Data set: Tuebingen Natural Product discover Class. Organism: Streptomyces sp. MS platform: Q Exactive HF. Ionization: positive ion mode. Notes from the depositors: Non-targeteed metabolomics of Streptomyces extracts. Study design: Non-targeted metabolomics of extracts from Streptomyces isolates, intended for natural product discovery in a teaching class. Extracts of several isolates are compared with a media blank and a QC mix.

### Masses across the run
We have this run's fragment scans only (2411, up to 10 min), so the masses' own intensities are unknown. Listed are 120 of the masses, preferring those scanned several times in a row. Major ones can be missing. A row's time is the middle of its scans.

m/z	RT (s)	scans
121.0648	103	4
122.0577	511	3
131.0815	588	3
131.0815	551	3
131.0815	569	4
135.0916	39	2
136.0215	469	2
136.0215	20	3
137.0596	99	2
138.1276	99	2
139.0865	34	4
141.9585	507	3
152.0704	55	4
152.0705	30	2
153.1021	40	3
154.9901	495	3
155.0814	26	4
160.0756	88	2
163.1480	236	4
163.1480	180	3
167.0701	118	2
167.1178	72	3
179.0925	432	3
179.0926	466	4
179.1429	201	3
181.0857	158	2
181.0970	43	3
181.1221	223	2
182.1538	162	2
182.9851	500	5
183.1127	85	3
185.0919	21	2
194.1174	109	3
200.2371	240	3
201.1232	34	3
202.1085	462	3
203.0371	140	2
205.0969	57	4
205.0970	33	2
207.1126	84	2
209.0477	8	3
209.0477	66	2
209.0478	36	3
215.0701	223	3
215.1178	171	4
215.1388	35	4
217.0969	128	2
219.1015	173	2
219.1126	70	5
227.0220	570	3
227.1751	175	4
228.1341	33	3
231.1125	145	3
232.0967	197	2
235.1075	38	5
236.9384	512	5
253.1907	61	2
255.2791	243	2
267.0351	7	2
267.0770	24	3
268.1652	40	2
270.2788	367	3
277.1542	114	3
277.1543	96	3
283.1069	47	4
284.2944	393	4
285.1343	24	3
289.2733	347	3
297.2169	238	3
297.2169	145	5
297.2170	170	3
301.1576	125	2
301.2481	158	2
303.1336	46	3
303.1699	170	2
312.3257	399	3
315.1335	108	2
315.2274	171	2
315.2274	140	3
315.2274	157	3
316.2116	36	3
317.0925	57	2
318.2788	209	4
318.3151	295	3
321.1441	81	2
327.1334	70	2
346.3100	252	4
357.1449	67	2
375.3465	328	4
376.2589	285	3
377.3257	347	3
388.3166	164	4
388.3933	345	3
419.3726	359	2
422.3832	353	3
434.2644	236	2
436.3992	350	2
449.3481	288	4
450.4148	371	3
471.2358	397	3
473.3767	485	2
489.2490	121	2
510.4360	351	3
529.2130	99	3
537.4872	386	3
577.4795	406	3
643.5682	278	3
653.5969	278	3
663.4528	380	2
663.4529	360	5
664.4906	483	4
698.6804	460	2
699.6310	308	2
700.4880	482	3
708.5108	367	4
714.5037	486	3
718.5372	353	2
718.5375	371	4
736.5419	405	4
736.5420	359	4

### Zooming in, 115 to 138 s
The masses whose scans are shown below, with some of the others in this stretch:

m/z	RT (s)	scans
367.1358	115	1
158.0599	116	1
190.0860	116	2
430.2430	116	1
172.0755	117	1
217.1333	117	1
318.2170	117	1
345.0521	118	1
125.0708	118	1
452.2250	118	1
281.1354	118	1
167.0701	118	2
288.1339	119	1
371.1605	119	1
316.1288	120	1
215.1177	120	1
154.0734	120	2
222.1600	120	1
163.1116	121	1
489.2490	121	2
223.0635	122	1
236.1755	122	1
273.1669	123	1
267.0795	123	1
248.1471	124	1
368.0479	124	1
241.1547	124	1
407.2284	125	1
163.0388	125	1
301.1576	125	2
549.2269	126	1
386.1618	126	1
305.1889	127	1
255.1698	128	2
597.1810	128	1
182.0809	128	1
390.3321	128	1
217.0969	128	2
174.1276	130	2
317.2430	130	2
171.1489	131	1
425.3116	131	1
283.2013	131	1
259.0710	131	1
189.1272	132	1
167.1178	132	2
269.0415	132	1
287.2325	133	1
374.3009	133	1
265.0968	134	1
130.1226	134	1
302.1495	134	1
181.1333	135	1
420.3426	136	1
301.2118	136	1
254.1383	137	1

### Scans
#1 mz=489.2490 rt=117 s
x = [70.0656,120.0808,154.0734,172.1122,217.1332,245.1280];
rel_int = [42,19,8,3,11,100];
Ion formula C28H33N4O4+; adduct and structure open. Confidence 1.00.
Assigned peaks: 245.1280 C14H17N2O2+ | 217.1332 C13H17N2O+ | 120.0808 C8H10N+ | 70.0656 C4H8N+

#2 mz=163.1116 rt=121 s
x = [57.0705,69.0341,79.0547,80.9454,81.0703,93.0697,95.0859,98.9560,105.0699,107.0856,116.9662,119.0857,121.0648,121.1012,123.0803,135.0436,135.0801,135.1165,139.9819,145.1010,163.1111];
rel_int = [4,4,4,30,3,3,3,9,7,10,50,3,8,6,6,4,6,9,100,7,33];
Ion formula probably C11H15O+. Some main peaks are unassigned, so the spectrum may be mixed.

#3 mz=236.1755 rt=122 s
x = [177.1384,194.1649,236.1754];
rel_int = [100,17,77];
Ion formula C13H22N3O+; adduct and structure open. Confidence 0.99.
Assigned peaks: 236.1754 C13H22N3O+ (precursor) | 194.1649 C11H20N3+ loss of C2H2O | 177.1384 C11H17N2+ loss of C2H5NO

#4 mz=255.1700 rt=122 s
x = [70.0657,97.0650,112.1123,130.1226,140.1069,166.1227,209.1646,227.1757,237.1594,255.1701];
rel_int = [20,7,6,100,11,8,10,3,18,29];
Likely formula C13H22N2O3 ([M+H]+, ion C13H23N2O3+). Confidence 0.77.
Assigned peaks: 255.1701 C13H23N2O3+ (precursor) | 237.1594 C13H21N2O2+ loss of H2O | 209.1646 C12H21N2O+ loss of CH2O2 | 166.1227 C10H16NO+ loss of C3H7NO2 | 140.1069 C8H14NO+ loss of C5H9NO2 | 130.1226 C7H16NO+ loss of C6H7NO2 | 112.1123 C7H14N+ loss of C6H9NO3 | 97.0650 C6H9O+ loss of C7H14N2O2 | 70.0657 C4H8N+ loss of C9H15NO3

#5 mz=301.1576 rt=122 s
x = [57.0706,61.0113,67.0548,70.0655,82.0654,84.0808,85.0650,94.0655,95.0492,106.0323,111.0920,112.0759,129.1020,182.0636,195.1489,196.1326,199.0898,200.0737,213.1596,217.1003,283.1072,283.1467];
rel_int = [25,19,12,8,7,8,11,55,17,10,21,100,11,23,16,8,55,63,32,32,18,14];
Ion formula probably C14H25N2O3S+. Confidence 0.88.
Assigned peaks: 283.1467 C14H23N2O2S+ loss of H2O | 217.1003 C9H17N2O2S+ loss of C5H8O | 213.1596 C11H21N2O2+ loss of C3H4OS | 200.0737 C9H14NO2S+ loss of C5H11NO | 199.0898 C9H15N2OS+ loss of C5H10O2 | 196.1326 C11H18NO2+ loss of C3H7NOS | 195.1489 C11H19N2O+ loss of C3H6O2S | 182.0636 C9H12NOS+ loss of C5H13NO2 | 129.1020 C6H13N2O+ loss of C8H12O2S | 112.0759 C6H10NO+ loss of C8H15NO2S | 111.0920 C6H11N2+ loss of C8H14O3S | 106.0323 C3H8NOS+ loss of C11H17NO2 | 95.0492 C6H7O+ | 94.0655 C6H8N+ | 85.0650 C5H9O+ | 84.0808 C5H10N+ | 82.0654 C5H8N+ | 70.0655 C4H8N+ | 67.0548 C5H7+ | 61.0113 C2H5S+ | 57.0706 C4H9+

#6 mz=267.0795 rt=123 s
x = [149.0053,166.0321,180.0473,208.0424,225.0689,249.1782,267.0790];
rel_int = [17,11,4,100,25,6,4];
Likely formula C12H14N2O3S ([M+H]+, ion C12H15N2O3S+). Confidence 0.95.
Assigned peaks: 267.0790 C12H15N2O3S+ (precursor) | 225.0689 C10H13N2O2S+ loss of C2H2O | 208.0424 C10H10NO2S+ loss of C2H5NO | 180.0473 C9H10NOS+ loss of C3H5NO2 | 166.0321 C8H8NOS+ loss of C4H7NO2 | 149.0053 C8H5OS+ loss of C4H10N2O2

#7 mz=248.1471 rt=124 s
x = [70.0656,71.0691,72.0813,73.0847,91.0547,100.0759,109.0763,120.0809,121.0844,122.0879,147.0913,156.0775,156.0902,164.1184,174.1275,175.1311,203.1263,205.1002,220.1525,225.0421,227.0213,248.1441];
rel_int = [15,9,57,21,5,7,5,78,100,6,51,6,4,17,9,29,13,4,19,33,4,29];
Losses from the precursor: CO to 220.1525, CH3NO to 203.1263. Fragments with one fitting formula: 174.1275 C12H16N+, 164.1184 C9H14N3+, 120.0809 C8H10N+, 109.0763 C6H9N2+, 70.0656 C4H8N+. No confident formula. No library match.

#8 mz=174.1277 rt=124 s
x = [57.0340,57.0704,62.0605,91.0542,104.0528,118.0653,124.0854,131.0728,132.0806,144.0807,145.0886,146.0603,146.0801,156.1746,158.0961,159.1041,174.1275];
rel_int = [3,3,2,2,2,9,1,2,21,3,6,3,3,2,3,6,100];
[M+H]+ of C12H15N, probably 2,2,4-Trimethyl-1,2-dihydroquinoline, CC1=CC(C)(C)Nc2ccccc21. Confidence 0.76.
Structure candidates for C12H15N [M+H]+, most likely first: 2,2,4-Trimethyl-1,2-dihydroquinoline, CC1=CC(C)(C)Nc2ccccc21 (0.76) | other (0.24)
Assigned peaks: 174.1275 C12H16N+ (precursor) | 159.1041 C11H13N+• | 158.0961 C11H12N+ loss of CH4 | 145.0886 C10H11N+• | 144.0807 C10H10N+ loss of C2H6 | 132.0806 C9H10N+ loss of C3H6 | 118.0653 C8H8N+ loss of C4H8 | 91.0542 C7H7+ loss of C5H9N | 57.0704 C4H9+ loss of C8H7N

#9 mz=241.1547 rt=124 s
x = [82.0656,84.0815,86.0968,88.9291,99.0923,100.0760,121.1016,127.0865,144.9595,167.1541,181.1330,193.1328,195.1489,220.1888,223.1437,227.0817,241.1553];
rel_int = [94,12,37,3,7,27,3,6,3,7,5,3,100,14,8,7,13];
Ion formula C12H21N2O3+; adduct and structure open. Confidence 1.00.
Assigned peaks: 241.1553 C12H21N2O3+ (precursor) | 223.1437 C12H19N2O2+ loss of H2O | 195.1489 C11H19N2O+ loss of CH2O2 | 181.1330 C10H17N2O+ loss of C2H4O2 | 167.1541 C10H19N2+ loss of C2H2O3 | 127.0865 C6H11N2O+ loss of C6H10O2 | 100.0760 C5H10NO+ loss of C7H11NO2 | 99.0923 C5H11N2+ loss of C7H10O3 | 86.0968 C5H12N+ loss of C7H9NO3 | 84.0815 C5H10N+ loss of C7H11NO3 | 82.0656 C5H8N+ loss of C7H13NO3

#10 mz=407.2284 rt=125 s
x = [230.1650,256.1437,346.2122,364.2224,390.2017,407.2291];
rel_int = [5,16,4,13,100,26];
Ion formula probably C20H31N4O5+. Confidence 0.66.
Assigned peaks: 407.2291 C20H31N4O5+ (precursor) | 390.2017 C20H28N3O5+ loss of NH3 | 364.2224 C19H30N3O4+ loss of HNCO | 256.1437 C15H18N3O+ loss of C5H13NO4 | 230.1650 C14H20N3+ loss of C6H11NO5

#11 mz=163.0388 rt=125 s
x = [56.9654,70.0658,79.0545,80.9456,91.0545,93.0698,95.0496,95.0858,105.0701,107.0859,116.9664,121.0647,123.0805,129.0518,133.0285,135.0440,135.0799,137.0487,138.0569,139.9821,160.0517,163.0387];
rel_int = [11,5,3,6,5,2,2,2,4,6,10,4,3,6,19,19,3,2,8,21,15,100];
Losses from the precursor: CO to 135.0440, CH2O to 133.0285, H2S to 129.0518. Fragments with one fitting formula: 95.0496 C6H7O+, 91.0545 C7H7+, 79.0545 C6H7+. No confident formula. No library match.

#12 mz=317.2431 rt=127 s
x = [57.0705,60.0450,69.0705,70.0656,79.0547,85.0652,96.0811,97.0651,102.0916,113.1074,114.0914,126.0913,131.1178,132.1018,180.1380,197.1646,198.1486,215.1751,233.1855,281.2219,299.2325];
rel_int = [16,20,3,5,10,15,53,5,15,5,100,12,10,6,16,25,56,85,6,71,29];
Ion formula C16H33N2O4+; adduct and structure open. Confidence 0.99.
Assigned peaks: 299.2325 C16H31N2O3+ loss of H2O | 281.2219 C16H29N2O2+ loss of 2 H2O | 233.1855 C11H25N2O3+ loss of C5H8O | 215.1751 C11H23N2O2+ loss of C5H10O2 | 198.1486 C11H20NO2+ loss of C5H13NO2 | 197.1646 C11H21N2O+ loss of C5H12O3 | 132.1018 C6H14NO2+ loss of C10H19NO2 | 131.1178 C6H15N2O+ loss of C10H18O3 | 126.0913 C7H12NO+ loss of C9H21NO3 | 114.0914 C6H12NO+ | 113.1074 C6H13N2+ | 102.0916 C5H12NO+ | 97.0651 C6H9O+ | 96.0811 C6H10N+ | 85.0652 C5H9O+ | 79.0547 C6H7+ | 70.0656 C4H8N+ | 60.0450 C2H6NO+ | 57.0705 C4H9+

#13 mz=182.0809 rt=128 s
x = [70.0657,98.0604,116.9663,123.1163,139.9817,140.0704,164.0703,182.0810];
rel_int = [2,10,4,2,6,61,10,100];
Ion formula C9H12NO3+; adduct and structure open. Confidence 1.00.
Assigned peaks: 182.0810 C9H12NO3+ (precursor) | 164.0703 C9H10NO2+ loss of H2O | 140.0704 C7H10NO2+ loss of C2H2O | 98.0604 C5H8NO+ loss of C4H4O2

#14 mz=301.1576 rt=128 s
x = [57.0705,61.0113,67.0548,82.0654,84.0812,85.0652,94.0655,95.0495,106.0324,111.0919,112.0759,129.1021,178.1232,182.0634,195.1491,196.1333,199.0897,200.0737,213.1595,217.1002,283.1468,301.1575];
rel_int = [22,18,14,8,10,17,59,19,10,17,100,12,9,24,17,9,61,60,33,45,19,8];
Ion formula probably C14H25N2O3S+. Confidence 0.88.
Assigned peaks: 301.1575 C14H25N2O3S+ (precursor) | 283.1468 C14H23N2O2S+ loss of H2O | 217.1002 C9H17N2O2S+ loss of C5H8O | 213.1595 C11H21N2O2+ loss of C3H4OS | 200.0737 C9H14NO2S+ loss of C5H11NO | 199.0897 C9H15N2OS+ loss of C5H10O2 | 196.1333 C11H18NO2+ loss of C3H7NOS | 195.1491 C11H19N2O+ loss of C3H6O2S | 182.0634 C9H12NOS+ loss of C5H13NO2 | 178.1232 C11H16NO+ loss of C3H9NO2S | 129.1021 C6H13N2O+ loss of C8H12O2S | 112.0759 C6H10NO+ loss of C8H15NO2S | 111.0919 C6H11N2+ loss of C8H14O3S | 106.0324 C3H8NOS+ loss of C11H17NO2 | 95.0495 C6H7O+ | 94.0655 C6H8N+ | 85.0652 C5H9O+ | 84.0812 C5H10N+ | 82.0654 C5H8N+ | 67.0548 C5H7+ | 61.0113 C2H5S+ | 57.0705 C4H9+

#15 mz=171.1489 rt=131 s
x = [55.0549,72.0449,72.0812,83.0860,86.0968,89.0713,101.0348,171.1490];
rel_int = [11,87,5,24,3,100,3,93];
Likely formula C9H18N2O ([M+H]+, ion C9H19N2O+). Confidence 0.94.
Structure candidates for C9H18N2O [M+H]+, most likely first: 3-Cyclohexyl-1,1-dimethylurea, CN(C)C(=O)NC1CCCCC1 (0.38) | other (0.62)
Assigned peaks: 171.1490 C9H19N2O+ (precursor) | 89.0713 C3H9N2O+ loss of C6H10 | 83.0860 C6H11+ loss of C3H8N2O | 72.0812 C4H10N+ loss of C5H9NO | 72.0449 C3H6NO+ loss of C6H13N | 55.0549 C4H7+ loss of C5H12N2O

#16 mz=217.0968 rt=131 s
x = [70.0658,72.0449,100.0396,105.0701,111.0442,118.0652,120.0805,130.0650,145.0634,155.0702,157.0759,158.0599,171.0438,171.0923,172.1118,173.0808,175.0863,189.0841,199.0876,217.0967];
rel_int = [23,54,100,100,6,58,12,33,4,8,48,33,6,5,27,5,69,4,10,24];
Ion formula C12H13N2O2+; adduct and structure open. Confidence 1.00.
Assigned peaks: 217.0967 C12H13N2O2+ (precursor) | 199.0876 C12H11N2O+ loss of H2O | 175.0863 C10H11N2O+ loss of C2H2O | 171.0923 C11H11N2+ loss of CH2O2 | 171.0438 C11H7O2+ loss of CH6N2 | 158.0599 C10H8NO+ loss of C2H5NO | 157.0759 C10H9N2+ loss of C2H4O2 | 130.0650 C9H8N+ loss of C3H5NO2 | 120.0805 C8H10N+ loss of C4H3NO2 | 118.0652 C8H8N+ loss of C4H5NO2 | 111.0442 C6H7O2+ loss of C6H6N2 | 105.0701 C8H9+ loss of C4H4N2O2 | 100.0396 C4H6NO2+ loss of C8H7N | 72.0449 C3H6NO+ loss of C9H7NO | 70.0658 C4H8N+ loss of C8H5NO2

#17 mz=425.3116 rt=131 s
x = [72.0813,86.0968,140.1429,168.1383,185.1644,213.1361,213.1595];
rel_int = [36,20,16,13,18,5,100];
Ion formula C22H41N4O4+; adduct and structure open. Confidence 0.99.
Assigned peaks: 213.1595 C11H21N2O2+ | 185.1644 C10H21N2O+ | 168.1383 C10H18NO+ | 140.1429 C9H18N+ | 86.0968 C5H12N+ | 72.0813 C4H10N+

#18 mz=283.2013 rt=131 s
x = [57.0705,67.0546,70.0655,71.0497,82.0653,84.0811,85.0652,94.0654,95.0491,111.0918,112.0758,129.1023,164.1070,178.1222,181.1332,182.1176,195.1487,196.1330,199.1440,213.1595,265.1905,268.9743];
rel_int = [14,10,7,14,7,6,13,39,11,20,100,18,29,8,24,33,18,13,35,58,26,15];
Ion formula probably C15H27N2O3+. Confidence 0.63.
Assigned peaks: 265.1905 C15H25N2O2+ loss of H2O | 213.1595 C11H21N2O2+ loss of C4H6O | 199.1440 C10H19N2O2+ loss of C5H8O | 196.1330 C11H18NO2+ loss of C4H9NO | 195.1487 C11H19N2O+ loss of C4H8O2 | 182.1176 C10H16NO2+ loss of C5H11NO | 181.1332 C10H17N2O+ loss of C5H10O2 | 178.1222 C11H16NO+ loss of C4H11NO2 | 164.1070 C10H14NO+ loss of C5H13NO2 | 129.1023 C6H13N2O+ loss of C9H14O2 | 112.0758 C6H10NO+ loss of C9H17NO2 | 111.0918 C6H11N2+ loss of C9H16O3 | 95.0491 C6H7O+ loss of C9H20N2O2 | 94.0654 C6H8N+ loss of C9H19NO3 | 85.0652 C5H9O+ loss of C10H18N2O2 | 84.0811 C5H10N+ loss of C10H17NO3 | 82.0653 C5H8N+ | 71.0497 C4H7O+ | 70.0655 C4H8N+ | 67.0546 C5H7+ | 57.0705 C4H9+

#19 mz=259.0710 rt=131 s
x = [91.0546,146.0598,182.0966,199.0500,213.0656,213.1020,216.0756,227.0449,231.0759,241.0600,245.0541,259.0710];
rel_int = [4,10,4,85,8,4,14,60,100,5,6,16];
Ion formula C13H11N2O4+; adduct and structure open. Confidence 0.99.
Assigned peaks: 259.0710 C13H11N2O4+ (precursor) | 241.0600 C13H9N2O3+ loss of H2O | 231.0759 C12H11N2O3+ loss of CO | 227.0449 C12H7N2O3+ loss of CH4O | 213.0656 C12H9N2O2+ loss of CH2O2 | 199.0500 C11H7N2O2+ loss of C2H4O2 | 146.0598 C9H8NO+ loss of C4H3NO3

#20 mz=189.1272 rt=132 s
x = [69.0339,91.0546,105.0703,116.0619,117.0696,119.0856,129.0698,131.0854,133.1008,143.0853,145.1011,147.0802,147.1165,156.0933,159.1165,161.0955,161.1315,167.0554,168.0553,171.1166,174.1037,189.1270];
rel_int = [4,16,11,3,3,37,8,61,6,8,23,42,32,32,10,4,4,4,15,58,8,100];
Ion formula C13H17O+; adduct and structure open. Confidence 1.00.
Assigned peaks: 189.1270 C13H17O+ (precursor) | 174.1037 C12H14O+• | 171.1166 C13H15+ loss of H2O | 161.0955 C11H13O+ loss of C2H4 | 159.1165 C12H15+ loss of CH2O | 156.0933 C12H12+• | 147.1165 C11H15+ loss of C2H2O | 147.0802 C10H11O+ loss of C3H6 | 145.1011 C11H13+ loss of C2H4O | 143.0853 C11H11+ loss of C2H6O | 133.1008 C10H13+ loss of C3H4O | 131.0854 C10H11+ loss of C3H6O | 129.0698 C10H9+ loss of C3H8O | 119.0856 C9H11+ loss of C4H6O | 117.0696 C9H9+ loss of C4H8O | 105.0703 C8H9+ loss of C5H8O | 91.0546 C7H7+ loss of C6H10O | 69.0339 C4H5O+ loss of C9H12

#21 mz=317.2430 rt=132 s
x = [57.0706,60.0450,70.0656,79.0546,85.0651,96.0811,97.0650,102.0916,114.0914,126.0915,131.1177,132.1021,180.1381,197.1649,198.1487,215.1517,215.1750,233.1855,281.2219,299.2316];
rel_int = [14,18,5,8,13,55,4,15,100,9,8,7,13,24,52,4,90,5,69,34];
Likely formula C16H32N2O4 ([M+H]+, ion C16H33N2O4+). Confidence 0.99.
Assigned peaks: 281.2219 C16H29N2O2+ loss of 2 H2O | 233.1855 C11H25N2O3+ loss of C5H8O | 215.1750 C11H23N2O2+ loss of C5H10O2 | 198.1487 C11H20NO2+ loss of C5H13NO2 | 197.1649 C11H21N2O+ loss of C5H12O3 | 132.1021 C6H14NO2+ loss of C10H19NO2 | 131.1177 C6H15N2O+ loss of C10H18O3 | 126.0915 C7H12NO+ loss of C9H21NO3 | 114.0914 C6H12NO+ | 102.0916 C5H12NO+ | 97.0650 C6H9O+ | 96.0811 C6H10N+ | 85.0651 C5H9O+ | 79.0546 C6H7+ | 70.0656 C4H8N+ | 60.0450 C2H6NO+ | 57.0706 C4H9+

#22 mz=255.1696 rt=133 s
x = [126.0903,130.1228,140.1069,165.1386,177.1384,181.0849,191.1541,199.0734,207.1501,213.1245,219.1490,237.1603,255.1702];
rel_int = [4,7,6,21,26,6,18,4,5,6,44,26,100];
Likely formula C13H22N2O3 ([M+H]+, ion C13H23N2O3+). Confidence 0.96.
Assigned peaks: 255.1702 C13H23N2O3+ (precursor) | 237.1603 C13H21N2O2+ loss of H2O | 219.1490 C13H19N2O+ loss of 2 H2O | 207.1501 C12H19N2O+ loss of CH4O2 | 191.1541 C12H19N2+ loss of CH2O2 + H2O | 177.1384 C11H17N2+ loss of C2H6O3 | 165.1386 C10H17N2+ loss of C3H6O3 | 140.1069 C8H14NO+ loss of C5H9NO2 | 130.1228 C7H16NO+ loss of C6H7NO2

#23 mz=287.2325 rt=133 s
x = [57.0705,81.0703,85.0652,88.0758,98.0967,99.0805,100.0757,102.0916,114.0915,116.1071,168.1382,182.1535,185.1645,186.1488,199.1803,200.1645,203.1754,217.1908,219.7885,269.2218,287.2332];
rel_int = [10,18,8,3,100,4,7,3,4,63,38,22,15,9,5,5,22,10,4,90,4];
Likely formula C15H30N2O3 ([M+H]+, ion C15H31N2O3+). Confidence 0.96.
Assigned peaks: 287.2332 C15H31N2O3+ (precursor) | 269.2218 C15H29N2O2+ loss of H2O | 217.1908 C11H25N2O2+ loss of C4H6O | 203.1754 C10H23N2O2+ loss of C5H8O | 200.1645 C11H22NO2+ loss of C4H9NO | 199.1803 C11H23N2O+ loss of C4H8O2 | 186.1488 C10H20NO2+ loss of C5H11NO | 185.1645 C10H21N2O+ loss of C5H10O2 | 182.1535 C11H20NO+ loss of C4H11NO2 | 168.1382 C10H18NO+ loss of C5H13NO2 | 116.1071 C6H14NO+ loss of C9H17NO2 | 100.0757 C5H10NO+ loss of C10H21NO2 | 99.0805 C6H11O+ loss of C9H20N2O2 | 98.0967 C6H12N+ loss of C9H19NO3 | 85.0652 C5H9O+ | 81.0703 C6H9+ | 57.0705 C4H9+

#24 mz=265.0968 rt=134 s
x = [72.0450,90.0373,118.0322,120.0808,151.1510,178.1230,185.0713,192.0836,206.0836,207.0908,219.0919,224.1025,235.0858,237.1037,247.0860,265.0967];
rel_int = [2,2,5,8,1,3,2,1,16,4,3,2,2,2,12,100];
Likely formula C16H12N2O2 ([M+H]+, ion C16H13N2O2+). Confidence 0.95.
Structure candidates for C16H12N2O2 [M+H]+, most likely first: Perlolyrine, OCc1ccc(-c2nccc3c2[nH]c2ccccc23)o1 (0.35) | [2-(9H-pyrido[3,4-b]indol-1-yl)furan-3-yl]methanol, OCc1ccoc1-c1nccc2c1[nH]c1ccccc12 (0.34) | OCc1ccc(-c2nccc3[nH]c4ccccc4c23)o1 (0.09) | other (0.22)
Assigned peaks: 265.0967 C16H13N2O2+ (precursor) | 247.0860 C16H11N2O+ loss of H2O | 235.0858 C15H11N2O+ loss of CH2O | 219.0919 C15H11N2+ loss of CH2O2 | 206.0836 C14H10N2+• | 185.0713 C11H9N2O+ loss of C5H4O | 72.0450 C3H6NO+ loss of C13H7NO

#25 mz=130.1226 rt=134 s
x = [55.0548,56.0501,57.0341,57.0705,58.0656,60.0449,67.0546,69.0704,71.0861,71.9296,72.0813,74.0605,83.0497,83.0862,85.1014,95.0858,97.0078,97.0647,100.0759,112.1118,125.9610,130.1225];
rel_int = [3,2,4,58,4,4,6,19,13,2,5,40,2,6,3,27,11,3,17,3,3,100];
Ion formula C7H16NO+; adduct and structure open. Confidence 1.00.
Assigned peaks: 130.1225 C7H16NO+ (precursor) | 112.1118 C7H14N+ loss of H2O | 100.0759 C5H10NO+ loss of C2H6 | 95.0858 C7H11+ loss of H2O + NH3 | 85.1014 C6H13+ loss of CH3NO | 83.0862 C6H11+ loss of CH5NO | 74.0605 C3H8NO+ loss of C4H8 | 72.0813 C4H10N+ loss of C3H6O | 71.0861 C5H11+ loss of C2H5NO | 69.0704 C5H9+ loss of C2H7NO | 67.0546 C5H7+ | 60.0449 C2H6NO+ loss of C5H10 | 58.0656 C3H8N+ loss of C4H8O | 57.0705 C4H9+ loss of C3H7NO | 57.0341 C3H5O+ loss of C4H11N | 55.0548 C4H7+ loss of C3H9NO

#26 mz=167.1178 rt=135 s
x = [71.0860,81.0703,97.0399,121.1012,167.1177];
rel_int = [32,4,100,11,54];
Ion formula C9H15N2O+; adduct and structure open. Confidence 0.99.
Assigned peaks: 167.1177 C9H15N2O+ (precursor) | 97.0399 C4H5N2O+ loss of C5H10 | 81.0703 C6H9+ loss of C3H6N2O | 71.0860 C5H11+ loss of C4H4N2O

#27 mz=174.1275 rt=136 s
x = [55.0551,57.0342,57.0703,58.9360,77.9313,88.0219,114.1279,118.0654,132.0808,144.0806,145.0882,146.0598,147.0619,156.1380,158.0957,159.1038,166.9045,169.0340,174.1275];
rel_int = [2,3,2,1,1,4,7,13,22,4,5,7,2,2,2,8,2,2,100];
Likely formula C12H15N ([M+H]+, ion C12H16N+). Confidence 0.92.
Structure candidates for C12H15N [M+H]+, most likely first: 2,2,4-Trimethyl-1,2-dihydroquinoline, CC1=CC(C)(C)Nc2ccccc21 (0.33) | CC1Cc2cccc3c2N1C(C)C3 (0.03) | other (0.64)
Assigned peaks: 174.1275 C12H16N+ (precursor) | 159.1038 C11H13N+• | 158.0957 C11H12N+ loss of CH4 | 145.0882 C10H11N+• | 144.0806 C10H10N+ loss of C2H6 | 132.0808 C9H10N+ loss of C3H6 | 118.0654 C8H8N+ loss of C4H8 | 57.0703 C4H9+ loss of C8H7N | 55.0551 C4H7+ loss of C8H9N

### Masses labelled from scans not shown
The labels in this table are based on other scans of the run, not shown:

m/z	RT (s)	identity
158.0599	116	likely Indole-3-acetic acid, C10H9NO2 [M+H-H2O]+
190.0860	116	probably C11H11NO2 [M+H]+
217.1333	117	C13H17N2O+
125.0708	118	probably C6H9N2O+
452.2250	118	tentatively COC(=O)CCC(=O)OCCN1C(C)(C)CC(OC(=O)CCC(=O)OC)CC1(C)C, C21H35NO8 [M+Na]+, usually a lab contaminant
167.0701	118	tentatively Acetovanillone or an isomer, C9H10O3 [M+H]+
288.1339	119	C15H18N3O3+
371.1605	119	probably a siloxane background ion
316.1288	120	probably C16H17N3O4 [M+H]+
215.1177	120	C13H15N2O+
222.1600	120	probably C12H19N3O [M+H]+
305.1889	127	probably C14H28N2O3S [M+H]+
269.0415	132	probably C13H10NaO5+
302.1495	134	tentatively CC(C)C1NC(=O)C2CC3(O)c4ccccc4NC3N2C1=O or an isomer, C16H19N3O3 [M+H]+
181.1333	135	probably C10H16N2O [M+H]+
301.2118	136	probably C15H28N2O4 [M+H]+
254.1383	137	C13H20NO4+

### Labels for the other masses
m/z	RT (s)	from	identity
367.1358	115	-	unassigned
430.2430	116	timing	probably [M+H]+ of the molecule that gives 452.2250 (C21H35NO8), usually a lab contaminant
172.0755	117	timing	probably [M+H-H2O]+ of the molecule that gives 190.0860 (C11H11NO2)
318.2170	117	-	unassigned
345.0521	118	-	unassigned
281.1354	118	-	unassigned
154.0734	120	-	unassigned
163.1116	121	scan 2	tentatively C11H15O+ (the spectrum may be mixed)
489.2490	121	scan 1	C28H33N4O4+
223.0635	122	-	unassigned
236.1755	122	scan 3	C13H22N3O+
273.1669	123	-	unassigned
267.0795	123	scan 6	probably C12H14N2O3S [M+H]+
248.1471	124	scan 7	unassigned
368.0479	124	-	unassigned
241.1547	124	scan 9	C12H21N2O3+
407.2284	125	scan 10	tentatively C20H31N4O5+
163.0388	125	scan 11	unassigned
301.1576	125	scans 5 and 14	tentatively C14H25N2O3S+
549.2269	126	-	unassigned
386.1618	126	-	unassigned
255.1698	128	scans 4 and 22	probably C13H22N2O3 [M+H]+
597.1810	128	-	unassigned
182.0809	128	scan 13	C9H12NO3+
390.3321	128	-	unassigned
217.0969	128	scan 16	C12H13N2O2+
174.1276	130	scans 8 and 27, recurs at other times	likely 2,2,4-Trimethyl-1,2-dihydroquinoline, C12H15N [M+H]+, usually a lab contaminant (perhaps background, or a peak's tail)
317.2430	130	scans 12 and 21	probably C16H32N2O4 [M+H]+
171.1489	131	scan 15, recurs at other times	probably C9H18N2O [M+H]+ (perhaps background, or a peak's tail)
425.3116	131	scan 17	C22H41N4O4+
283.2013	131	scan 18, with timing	probably [M+H-H2O]+ of the molecule that gives 301.2118 (C15H28N2O4)
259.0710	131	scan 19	C13H11N2O4+
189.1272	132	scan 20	C13H17O+
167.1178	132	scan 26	C9H15N2O+
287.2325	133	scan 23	probably C15H30N2O3 [M+H]+
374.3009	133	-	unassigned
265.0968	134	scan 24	probably C16H12N2O2 [M+H]+
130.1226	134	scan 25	C7H16NO+
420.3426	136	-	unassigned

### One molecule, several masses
- At 116 s, 2 masses probably come from one molecule, C11H11NO2: 190.0860 [M+H]+ and 172.0755 [M+H-H2O]+.
- At 118 s, 2 masses probably come from one molecule, tentatively COC(=O)CCC(=O)OCCN1C(C)(C)CC(OC(=O)CCC(=O)OC)CC1(C)C (C21H35NO8), usually a lab contaminant: 452.2250 [M+Na]+ and 430.2430 [M+H]+.
- At 136 s, 2 masses probably come from one molecule, C15H28N2O4: 301.2118 [M+H]+ and 283.2013 [M+H-H2O]+.